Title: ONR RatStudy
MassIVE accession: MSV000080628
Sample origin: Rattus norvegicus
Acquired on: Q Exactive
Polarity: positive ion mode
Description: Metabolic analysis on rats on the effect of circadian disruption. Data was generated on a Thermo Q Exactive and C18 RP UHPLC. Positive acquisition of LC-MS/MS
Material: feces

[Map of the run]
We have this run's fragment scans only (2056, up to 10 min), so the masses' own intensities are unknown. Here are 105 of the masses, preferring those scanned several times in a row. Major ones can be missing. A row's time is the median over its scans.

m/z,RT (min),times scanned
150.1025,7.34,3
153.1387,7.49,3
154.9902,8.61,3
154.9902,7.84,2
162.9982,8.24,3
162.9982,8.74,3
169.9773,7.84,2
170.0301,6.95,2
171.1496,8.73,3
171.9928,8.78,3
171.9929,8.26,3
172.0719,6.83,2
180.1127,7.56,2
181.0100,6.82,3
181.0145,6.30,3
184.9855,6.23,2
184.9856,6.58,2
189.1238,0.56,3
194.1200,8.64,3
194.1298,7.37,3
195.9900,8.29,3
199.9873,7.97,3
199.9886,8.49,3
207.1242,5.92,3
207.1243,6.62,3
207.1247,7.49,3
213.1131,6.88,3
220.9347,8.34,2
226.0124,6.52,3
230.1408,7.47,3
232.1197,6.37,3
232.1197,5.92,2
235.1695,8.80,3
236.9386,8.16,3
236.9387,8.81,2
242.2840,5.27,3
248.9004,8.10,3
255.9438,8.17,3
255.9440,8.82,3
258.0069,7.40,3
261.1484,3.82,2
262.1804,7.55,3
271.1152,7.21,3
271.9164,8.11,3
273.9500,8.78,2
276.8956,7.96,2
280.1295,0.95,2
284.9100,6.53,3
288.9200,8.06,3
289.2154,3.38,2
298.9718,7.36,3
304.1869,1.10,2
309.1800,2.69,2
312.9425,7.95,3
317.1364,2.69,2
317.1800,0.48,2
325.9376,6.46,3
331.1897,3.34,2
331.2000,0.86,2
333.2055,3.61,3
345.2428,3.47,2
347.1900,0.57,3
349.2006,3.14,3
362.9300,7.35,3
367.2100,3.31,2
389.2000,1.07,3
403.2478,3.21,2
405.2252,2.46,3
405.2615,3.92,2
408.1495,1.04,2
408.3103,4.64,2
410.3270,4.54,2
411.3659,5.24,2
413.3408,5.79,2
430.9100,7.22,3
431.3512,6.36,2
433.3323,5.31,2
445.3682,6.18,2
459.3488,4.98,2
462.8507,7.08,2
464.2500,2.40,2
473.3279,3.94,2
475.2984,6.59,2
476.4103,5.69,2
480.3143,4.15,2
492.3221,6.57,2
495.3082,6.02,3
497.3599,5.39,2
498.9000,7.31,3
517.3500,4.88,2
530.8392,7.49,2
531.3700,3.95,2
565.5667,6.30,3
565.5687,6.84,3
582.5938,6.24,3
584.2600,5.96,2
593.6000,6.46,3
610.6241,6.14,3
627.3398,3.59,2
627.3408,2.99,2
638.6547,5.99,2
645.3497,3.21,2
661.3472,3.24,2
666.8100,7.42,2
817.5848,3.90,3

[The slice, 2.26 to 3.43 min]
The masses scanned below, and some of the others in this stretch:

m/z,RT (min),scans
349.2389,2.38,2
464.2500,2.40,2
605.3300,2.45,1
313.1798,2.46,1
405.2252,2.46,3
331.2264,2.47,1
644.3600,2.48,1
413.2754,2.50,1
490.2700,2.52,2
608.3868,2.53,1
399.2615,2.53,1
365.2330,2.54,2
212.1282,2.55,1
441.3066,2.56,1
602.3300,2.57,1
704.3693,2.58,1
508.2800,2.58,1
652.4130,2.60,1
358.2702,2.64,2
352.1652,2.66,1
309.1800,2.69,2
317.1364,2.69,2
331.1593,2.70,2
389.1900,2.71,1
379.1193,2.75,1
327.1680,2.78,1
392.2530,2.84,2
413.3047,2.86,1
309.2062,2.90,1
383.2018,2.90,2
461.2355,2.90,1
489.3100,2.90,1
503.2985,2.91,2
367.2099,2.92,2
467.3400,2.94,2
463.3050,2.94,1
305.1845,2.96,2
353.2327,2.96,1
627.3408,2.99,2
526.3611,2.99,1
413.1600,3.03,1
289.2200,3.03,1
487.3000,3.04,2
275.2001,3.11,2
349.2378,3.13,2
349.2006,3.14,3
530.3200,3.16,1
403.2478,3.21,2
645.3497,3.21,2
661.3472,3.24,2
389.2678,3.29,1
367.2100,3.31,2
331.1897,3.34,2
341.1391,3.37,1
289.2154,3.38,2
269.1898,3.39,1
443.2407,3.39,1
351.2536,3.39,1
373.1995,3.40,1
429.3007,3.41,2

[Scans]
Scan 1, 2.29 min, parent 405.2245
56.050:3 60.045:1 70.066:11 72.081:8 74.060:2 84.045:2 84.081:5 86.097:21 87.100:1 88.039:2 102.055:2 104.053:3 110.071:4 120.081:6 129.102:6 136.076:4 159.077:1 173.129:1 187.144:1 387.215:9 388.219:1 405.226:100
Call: Tentative composition C18H33N2O8+. This scan alone may not settle the call.
Assigned peaks: 56.050: C3H6N+ | 60.045: C2H6NO+ | 70.066: C4H8N+ | 72.081: C4H10N+ | 74.060: C3H8NO+ | 84.045: C4H6NO+ | 84.081: C5H10N+ | 86.097: C5H12N+ | 88.039: C3H6NO2+ | 102.055: C4H8NO2+ | 120.081: C8H10N+ | 129.102: C6H13N2O+ | 136.076: C8H10NO+ | 159.077: C6H11N2O3+ | 173.129: C8H17N2O2+ | 187.144: C9H19N2O2+ | 387.215: C18H31N2O7+ (H2O lost) | 405.226: C18H33N2O8+ precursor

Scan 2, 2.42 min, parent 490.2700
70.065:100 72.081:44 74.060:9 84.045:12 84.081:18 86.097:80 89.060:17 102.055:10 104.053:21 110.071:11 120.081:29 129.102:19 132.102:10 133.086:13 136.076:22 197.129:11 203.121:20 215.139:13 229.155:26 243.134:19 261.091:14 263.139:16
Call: By mass alone: 133.086 C6H13O3+, 120.081 C8H10N+, 102.055 C4H8NO2+, 89.060 C4H9O2+, 86.097 C5H12N+, 84.081 C5H10N+, 84.045 C4H6NO+, 74.060 C3H8NO+, 72.081 C4H10N+, 70.065 C4H8N+. No confident formula. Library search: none.

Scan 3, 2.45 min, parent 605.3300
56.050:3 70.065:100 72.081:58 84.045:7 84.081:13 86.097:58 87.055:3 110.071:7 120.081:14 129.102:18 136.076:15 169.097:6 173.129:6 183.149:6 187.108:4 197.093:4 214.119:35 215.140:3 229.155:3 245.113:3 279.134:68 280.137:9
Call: Composition C29H45N6O8+; not identified further.
Assigned peaks: 70.065: C4H8N+ | 72.081: C4H10N+ | 84.045: C4H6NO+ | 84.081: C5H10N+ | 86.097: C5H12N+ | 110.071: C5H8N3+ | 120.081: C8H10N+ | 129.102: C6H13N2O+ | 136.076: C8H10NO+ | 169.097: C8H13N2O2+ | 173.129: C8H17N2O2+ | 183.149: C10H19N2O+ | 214.119: C9H16N3O3+ | 279.134: C14H19N2O4+

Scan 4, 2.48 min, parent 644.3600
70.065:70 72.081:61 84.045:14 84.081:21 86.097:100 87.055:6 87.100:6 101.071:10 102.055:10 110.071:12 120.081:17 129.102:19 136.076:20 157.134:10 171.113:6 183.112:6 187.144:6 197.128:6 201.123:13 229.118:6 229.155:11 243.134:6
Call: By mass alone: 120.081 C8H10N+, 102.055 C4H8NO2+, 101.071 C4H9N2O+, 87.055 C3H7N2O+, 86.097 C5H12N+, 84.081 C5H10N+, 84.045 C4H6NO+, 72.081 C4H10N+, 70.065 C4H8N+. No confident formula. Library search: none.

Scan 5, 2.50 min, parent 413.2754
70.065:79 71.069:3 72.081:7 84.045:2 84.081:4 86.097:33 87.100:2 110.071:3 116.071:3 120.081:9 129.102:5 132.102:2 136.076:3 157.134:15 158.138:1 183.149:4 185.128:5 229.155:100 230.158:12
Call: Ion C20H37N4O5+, likely [M+H]+ of C20H36N4O5; structure open. Class: Polypeptides.
Assigned peaks: 70.065: C4H8N+ | 72.081: C4H10N+ | 86.097: C5H12N+ | 120.081: C8H10N+ | 129.102: C6H13N2O+ | 157.134: C8H17N2O+ | 183.149: C10H19N2O+ | 185.128: C9H17N2O2+ | 229.155: C11H21N2O3+ (C9H16N2O2 lost)

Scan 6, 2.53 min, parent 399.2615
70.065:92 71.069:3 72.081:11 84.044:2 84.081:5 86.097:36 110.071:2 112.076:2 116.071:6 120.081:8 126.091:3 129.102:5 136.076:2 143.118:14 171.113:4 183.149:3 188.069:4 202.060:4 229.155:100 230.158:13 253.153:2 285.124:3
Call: Ion C19H35N4O5+, likely [M+H]+ of C19H34N4O5; structure open.
Assigned peaks: 70.065: C4H8N+ | 72.081: C4H10N+ | 84.081: C5H10N+ | 86.097: C5H12N+ | 116.071: C5H10NO2+ | 120.081: C8H10N+ | 129.102: C6H13N2O+ | 143.118: C7H15N2O+ | 202.060: C10H8N3O2+ | 229.155: C11H21N2O3+ (C8H14N2O2 lost)
Structure candidates for C19H34N4O5 [M+H]+, most likely first: CCC(C)C(NC(=O)CN)C(=O)NC(C(=O)N1CCCC1C(=O)O)C(C)CC (in silico) (0.07) | CCC(C)C(NC(=O)CN)C(=O)NC(CC(C)C)C(=O)N1CCCC1C(=O)O (in silico) (0.06) | something else (0.87)

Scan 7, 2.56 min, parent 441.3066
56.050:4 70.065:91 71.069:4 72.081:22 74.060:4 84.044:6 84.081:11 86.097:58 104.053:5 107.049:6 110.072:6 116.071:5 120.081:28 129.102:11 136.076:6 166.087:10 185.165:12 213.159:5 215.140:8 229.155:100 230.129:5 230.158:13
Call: Ion C22H41N4O5+, likely [M+H]+ of C22H40N4O5; structure open.
Assigned peaks: 70.065: C4H8N+ | 72.081: C4H10N+ | 84.044: C4H6NO+ | 84.081: C5H10N+ | 86.097: C5H12N+ | 107.049: C7H7O+ | 110.072: C5H8N3+ | 116.071: C5H10NO2+ | 120.081: C8H10N+ | 129.102: C6H13N2O+ | 136.076: C8H10NO+ | 166.087: C9H12NO2+ | 185.165: C10H21N2O+ | 213.159: C11H21N2O2+ | 215.140: C10H19N2O3+ | 229.155: C11H21N2O3+ | 230.129: C13H16N3O+

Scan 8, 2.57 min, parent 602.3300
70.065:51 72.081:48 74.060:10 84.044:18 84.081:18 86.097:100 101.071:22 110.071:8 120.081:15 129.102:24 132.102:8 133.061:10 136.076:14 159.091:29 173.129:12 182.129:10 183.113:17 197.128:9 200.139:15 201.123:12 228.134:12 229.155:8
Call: By mass alone: 159.091 C10H11N2+, 120.081 C8H10N+, 101.071 C4H9N2O+, 86.097 C5H12N+, 84.081 C5H10N+, 84.044 C4H6NO+, 74.060 C3H8NO+, 72.081 C4H10N+, 70.065 C4H8N+. No confident formula. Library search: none.

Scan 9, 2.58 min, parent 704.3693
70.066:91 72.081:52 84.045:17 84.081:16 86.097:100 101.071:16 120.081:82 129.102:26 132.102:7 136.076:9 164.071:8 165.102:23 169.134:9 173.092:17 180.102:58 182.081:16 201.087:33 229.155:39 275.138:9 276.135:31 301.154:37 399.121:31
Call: By mass alone: 169.134 C9H17N2O+, 132.102 C6H14NO2+, 120.081 C8H10N+, 101.071 C4H9N2O+, 86.097 C5H12N+, 84.081 C5H10N+, 84.045 C4H6NO+, 72.081 C4H10N+, 70.066 C4H8N+. No confident formula. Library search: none.

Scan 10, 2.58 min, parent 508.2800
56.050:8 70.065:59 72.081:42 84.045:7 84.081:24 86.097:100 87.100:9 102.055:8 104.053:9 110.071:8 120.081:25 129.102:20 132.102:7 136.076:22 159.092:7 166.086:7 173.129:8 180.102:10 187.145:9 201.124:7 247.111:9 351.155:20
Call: By mass alone: 159.092 C10H11N2+, 132.102 C6H14NO2+, 120.081 C8H10N+, 102.055 C4H8NO2+, 86.097 C5H12N+, 84.081 C5H10N+, 84.045 C4H6NO+, 72.081 C4H10N+, 70.065 C4H8N+, 56.050 C3H6N+. Ranked ion formulas (unconfirmed): C29H38N3O5+, score 0.13. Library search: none.

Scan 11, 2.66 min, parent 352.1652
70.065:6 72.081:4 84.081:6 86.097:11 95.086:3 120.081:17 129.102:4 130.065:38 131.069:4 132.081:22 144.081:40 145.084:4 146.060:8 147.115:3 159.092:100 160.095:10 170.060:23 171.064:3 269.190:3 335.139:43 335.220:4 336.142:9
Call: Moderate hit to Trp-Phe, C(c1ccccc1)C(NC(=O)C(N)Cc1c[nH]c2ccccc12)C(=O)O; C20H21N3O3 as [M+H]+. The formula is firmer than the structure.
Assigned peaks: 120.081: C8H10N+ | 130.065: C9H8N+ | 132.081: C9H10N+ | 144.081: C10H10N+ | 146.060: C9H8NO+ | 159.092: C10H11N2+ (C10H11NO3 lost) | 170.060: C11H8NO+ (C9H14N2O2 lost) | 335.139: C20H19N2O3+ (NH3 lost)

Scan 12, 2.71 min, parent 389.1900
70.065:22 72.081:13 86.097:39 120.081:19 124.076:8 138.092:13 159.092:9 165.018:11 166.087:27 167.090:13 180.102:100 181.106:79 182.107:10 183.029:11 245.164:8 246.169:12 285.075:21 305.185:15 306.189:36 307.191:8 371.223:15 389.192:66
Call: By mass alone: 138.092 C8H12NO+, 120.081 C8H10N+, 86.097 C5H12N+, 72.081 C4H10N+, 70.065 C4H8N+. No confident formula. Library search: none.

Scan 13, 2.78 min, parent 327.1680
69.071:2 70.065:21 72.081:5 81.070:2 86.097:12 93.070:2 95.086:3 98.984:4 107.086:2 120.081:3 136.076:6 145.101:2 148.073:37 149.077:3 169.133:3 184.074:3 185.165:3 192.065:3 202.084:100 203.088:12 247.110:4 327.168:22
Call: Composition C17H24N2NaO3+; not identified further. Another ion of the same compound would help confirm this.
Assigned peaks: 70.065: C4H8N+ | 72.081: C4H10N+ | 86.097: C5H12N+ | 136.076: C8H10NO+ (C9H14NNaO2 lost) | 148.073: C7H11NNaO+ (C10H13NO2 lost) | 202.084: C10H13NNaO2+ (C7H11NO lost) | 327.168: C17H24N2NaO3+ precursor

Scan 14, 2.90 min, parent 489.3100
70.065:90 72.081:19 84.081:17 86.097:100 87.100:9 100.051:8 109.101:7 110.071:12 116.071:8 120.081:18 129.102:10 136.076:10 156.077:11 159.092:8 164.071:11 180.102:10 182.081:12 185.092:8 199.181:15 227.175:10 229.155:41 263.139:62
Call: Ion C26H41N4O5+, likely [M+H]+ of C26H40N4O5; structure open.
Assigned peaks: 70.065: C4H8N+ | 72.081: C4H10N+ | 84.081: C5H10N+ | 86.097: C5H12N+ | 100.051: C3H6N3O+ | 109.101: C8H13+ | 110.071: C5H8N3+ | 116.071: C5H10NO2+ | 120.081: C8H10N+ | 129.102: C6H13N2O+ | 136.076: C8H10NO+ | 156.077: C6H10N3O2+ | 159.092: C10H11N2+ | 164.071: C9H10NO2+ | 180.102: C10H14NO2+ | 182.081: C9H12NO3+ | 185.092: C8H13N2O3+ | 199.181: C11H23N2O+ | 227.175: C12H23N2O2+ | 229.155: C11H21N2O3+ | 263.139: C14H19N2O3+

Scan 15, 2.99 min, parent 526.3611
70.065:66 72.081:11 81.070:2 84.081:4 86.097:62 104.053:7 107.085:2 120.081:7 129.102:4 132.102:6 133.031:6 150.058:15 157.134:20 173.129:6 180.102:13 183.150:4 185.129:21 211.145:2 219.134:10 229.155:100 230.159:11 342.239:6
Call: Ion C26H48N5O6+, likely [M+H]+ of C26H47N5O6; structure open.
Assigned peaks: 70.065: C4H8N+ | 72.081: C4H10N+ | 86.097: C5H12N+ | 120.081: C8H10N+ | 132.102: C6H14NO2+ | 157.134: C8H17N2O+ | 173.129: C8H17N2O2+ | 180.102: C10H14NO2+ | 183.150: C10H19N2O+ | 185.129: C9H17N2O2+ | 219.134: C9H19N2O4+ | 229.155: C11H21N2O3+ | 342.239: C17H32N3O4+ (C9H16N2O2 lost)

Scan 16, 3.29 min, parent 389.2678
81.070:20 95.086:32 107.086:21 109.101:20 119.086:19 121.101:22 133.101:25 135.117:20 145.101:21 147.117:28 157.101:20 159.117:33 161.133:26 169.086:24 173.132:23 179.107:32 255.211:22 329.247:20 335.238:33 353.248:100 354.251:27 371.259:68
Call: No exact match. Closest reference: a known compound, CC(C(O)CC(=O)O)C1CCC2C3C(O)CC4CC(O)CCC4(C)C3CCC12C ([M+H-H2O]+ 391.2843), shifted by -2.0157 (-H2). That gives C24H37O4+. The scaffold is a hypothesis.
Assigned peaks: 95.086: C7H11+ | 107.086: C8H11+ | 109.101: C8H13+ | 119.086: C9H11+ | 121.101: C9H13+ | 133.101: C10H13+ | 135.117: C10H15+ | 145.101: C11H13+ | 147.117: C11H15+ | 157.101: C12H13+ | 159.117: C12H15+ | 161.133: C12H17+ | 169.086: C9H13O3+ | 173.132: C13H17+ | 179.107: C11H15O2+ | 255.211: C19H27+ (C5H10O4 lost) | 335.238: C24H31O+ (3 H2O lost) | 353.248: C24H33O2+ (2 H2O lost) | 371.259: C24H35O3+ (H2O lost)

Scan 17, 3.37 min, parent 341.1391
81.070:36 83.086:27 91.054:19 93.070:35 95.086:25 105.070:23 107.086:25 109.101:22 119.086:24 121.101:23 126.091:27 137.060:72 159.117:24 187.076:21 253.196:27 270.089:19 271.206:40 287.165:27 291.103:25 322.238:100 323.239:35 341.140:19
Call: Tentative composition C20H21O5+. This scan alone may not settle the call.
Assigned peaks: 81.070: C6H9+ | 83.086: C6H11+ | 91.054: C7H7+ | 93.070: C7H9+ | 95.086: C7H11+ | 105.070: C8H9+ | 107.086: C8H11+ | 109.101: C8H13+ | 119.086: C9H11+ | 121.101: C9H13+ | 137.060: C8H9O2+ | 159.117: C12H15+ (C8H6O5 lost) | 187.076: C12H11O2+ (C8H10O3 lost) | 270.089: C16H14O4+• | 291.103: C19H15O3+ | 341.140: C20H21O5+ precursor

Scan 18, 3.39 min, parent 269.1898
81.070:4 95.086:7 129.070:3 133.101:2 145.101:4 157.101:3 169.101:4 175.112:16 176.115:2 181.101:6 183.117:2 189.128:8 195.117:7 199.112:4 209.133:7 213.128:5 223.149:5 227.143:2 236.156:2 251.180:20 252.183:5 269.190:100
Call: Composition C19H25O+; not identified further.
Assigned peaks: 81.070: C6H9+ (C13H16O lost) | 95.086: C7H11+ (C12H14O lost) | 129.070: C10H9+ (C9H16O lost) | 133.101: C10H13+ (C9H12O lost) | 145.101: C11H13+ (C8H12O lost) | 157.101: C12H13+ (C7H12O lost) | 169.101: C13H13+ (C6H12O lost) | 175.112: C12H15O+ (C7H10 lost) | 181.101: C14H13+ (C5H12O lost) | 183.117: C14H15+ (C5H10O lost) | 189.128: C13H17O+ (C6H8 lost) | 195.117: C15H15+ (C4H10O lost) | 199.112: C14H15O+ (C5H10 lost) | 209.133: C16H17+ (C3H8O lost) | 213.128: C15H17O+ (C4H8 lost) | 223.149: C17H19+ (C2H6O lost) | 227.143: C16H19O+ (C3H6 lost) | 251.180: C19H23+ (H2O lost) | 269.190: C19H25O+ precursor

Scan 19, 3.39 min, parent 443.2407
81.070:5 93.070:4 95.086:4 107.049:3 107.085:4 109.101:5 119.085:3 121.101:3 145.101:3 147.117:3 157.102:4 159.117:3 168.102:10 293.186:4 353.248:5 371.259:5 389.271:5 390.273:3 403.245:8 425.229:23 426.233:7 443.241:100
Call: Ion C24H36NaO6+, likely [M+Na]+ of C24H36O6; structure open.
Assigned peaks: 81.070: C6H9+ | 93.070: C7H9+ | 95.086: C7H11+ | 107.049: C7H7O+ | 107.085: C8H11+ | 109.101: C8H13+ | 119.085: C9H11+ | 121.101: C9H13+ | 145.101: C11H13+ | 147.117: C11H15+ | 157.102: C12H13+ | 159.117: C12H15+ | 293.186: C19H26NaO+ (C5H10O5 lost) | 425.229: C24H34NaO5+ (H2O lost) | 443.241: C24H36NaO6+ precursor

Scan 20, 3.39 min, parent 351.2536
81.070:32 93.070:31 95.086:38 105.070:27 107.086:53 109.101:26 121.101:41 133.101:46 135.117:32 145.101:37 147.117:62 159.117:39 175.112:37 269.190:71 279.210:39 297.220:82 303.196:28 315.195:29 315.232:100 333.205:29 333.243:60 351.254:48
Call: Tentative composition C21H35O4+.
Assigned peaks: 81.070: C6H9+ | 93.070: C7H9+ | 95.086: C7H11+ | 105.070: C8H9+ | 107.086: C8H11+ | 109.101: C8H13+ | 121.101: C9H13+ | 133.101: C10H13+ | 135.117: C10H15+ | 145.101: C11H13+ | 147.117: C11H15+ | 159.117: C12H15+ (C9H20O4 lost) | 175.112: C12H15O+ (C9H20O3 lost) | 269.190: C19H25O+ | 279.210: C21H27+ | 297.220: C21H29O+ (3 H2O lost) | 303.196: C19H27O3+ | 315.232: C21H31O2+ (2 H2O lost) | 333.243: C21H33O3+ (H2O lost) | 351.254: C21H35O4+ precursor
Structure candidates for C21H34O4 [M+H]+, most likely first: 3alpha,20alpha,21-Trihydroxy-5beta-pregnane-11-one, CC12CC(=O)C3C(CCC4CC(O)CCC43C)C1CCC2C(O)CO (0.12) | Pregnanetriolone, CC(O)C1(O)CCC2C3CCC4CC(O)CCC4(C)C3C(=O)CC21C (0.06) | something else (0.82)

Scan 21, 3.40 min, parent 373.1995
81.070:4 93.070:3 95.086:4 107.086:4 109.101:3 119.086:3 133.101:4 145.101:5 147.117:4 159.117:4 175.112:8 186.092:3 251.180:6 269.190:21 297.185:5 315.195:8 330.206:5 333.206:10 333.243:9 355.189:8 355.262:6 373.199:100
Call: Ion C20H30NaO5+, likely [M+Na]+ of C20H30O5; structure open.
Assigned peaks: 81.070: C6H9+ | 93.070: C7H9+ | 95.086: C7H11+ | 107.086: C8H11+ | 109.101: C8H13+ | 119.086: C9H11+ | 133.101: C10H13+ | 145.101: C11H13+ | 147.117: C11H15+ | 159.117: C12H15+ | 175.112: C12H15O+ (C8H15NaO4 lost) | 251.180: C19H23+ | 269.190: C19H25O+ | 297.185: C20H25O2+ | 355.189: C20H28NaO4+ (H2O lost) | 373.199: C20H30NaO5+ precursor

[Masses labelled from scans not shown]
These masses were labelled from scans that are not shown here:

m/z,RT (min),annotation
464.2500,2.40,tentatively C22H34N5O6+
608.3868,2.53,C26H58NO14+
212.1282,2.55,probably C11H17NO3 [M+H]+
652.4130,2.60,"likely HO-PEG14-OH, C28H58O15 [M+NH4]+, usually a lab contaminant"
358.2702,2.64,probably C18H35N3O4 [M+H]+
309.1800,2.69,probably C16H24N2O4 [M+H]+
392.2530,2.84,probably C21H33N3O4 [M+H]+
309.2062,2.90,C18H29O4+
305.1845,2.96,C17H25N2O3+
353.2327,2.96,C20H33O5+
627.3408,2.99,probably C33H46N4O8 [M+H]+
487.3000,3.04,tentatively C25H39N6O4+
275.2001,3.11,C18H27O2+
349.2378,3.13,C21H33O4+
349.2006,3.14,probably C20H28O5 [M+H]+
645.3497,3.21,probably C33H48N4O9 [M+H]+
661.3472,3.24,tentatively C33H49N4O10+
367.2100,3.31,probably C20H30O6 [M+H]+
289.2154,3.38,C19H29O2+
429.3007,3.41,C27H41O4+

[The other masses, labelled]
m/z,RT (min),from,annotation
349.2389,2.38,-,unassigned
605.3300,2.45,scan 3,C29H45N6O8+
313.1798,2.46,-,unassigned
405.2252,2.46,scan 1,tentatively C18H33N2O8+
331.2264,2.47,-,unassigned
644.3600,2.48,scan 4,unassigned
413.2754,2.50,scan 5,probably C20H36N4O5 [M+H]+
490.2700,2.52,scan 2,unassigned
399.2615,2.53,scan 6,probably C19H34N4O5 [M+H]+
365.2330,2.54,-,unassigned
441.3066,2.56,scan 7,probably C22H40N4O5 [M+H]+
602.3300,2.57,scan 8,unassigned
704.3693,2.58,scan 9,unassigned
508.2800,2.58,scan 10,unassigned
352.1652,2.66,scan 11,"tentatively Trp-Phe or an isomer, C20H21N3O3 [M+H]+"
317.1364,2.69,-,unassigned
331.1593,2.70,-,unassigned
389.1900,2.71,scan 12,unassigned
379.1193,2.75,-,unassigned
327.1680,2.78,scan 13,probably C17H24N2NaO3+
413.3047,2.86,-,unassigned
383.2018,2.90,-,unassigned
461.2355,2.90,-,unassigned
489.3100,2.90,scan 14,probably C26H40N4O5 [M+H]+
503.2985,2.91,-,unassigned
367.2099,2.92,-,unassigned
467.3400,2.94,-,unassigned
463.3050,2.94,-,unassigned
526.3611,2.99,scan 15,probably C26H47N5O6 [M+H]+
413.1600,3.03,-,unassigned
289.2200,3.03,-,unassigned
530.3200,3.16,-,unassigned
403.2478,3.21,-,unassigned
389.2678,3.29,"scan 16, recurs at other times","C24H37O4+ (perhaps background, or a peak's tail)"
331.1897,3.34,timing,probably [M+H-2H2O]+ of the molecule that gives 367.2100 (C20H30O6)
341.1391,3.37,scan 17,tentatively C20H21O5+
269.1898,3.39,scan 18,C19H25O+
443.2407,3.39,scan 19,probably C24H36O6 [M+Na]+
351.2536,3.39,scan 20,tentatively C21H35O4+
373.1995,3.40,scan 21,probably C20H30O5 [M+Na]+

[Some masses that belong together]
- At 3.31 min, 2 masses probably come from one molecule, C20H30O6: 367.2100 [M+H]+ and 331.1897 [M+H-2H2O]+.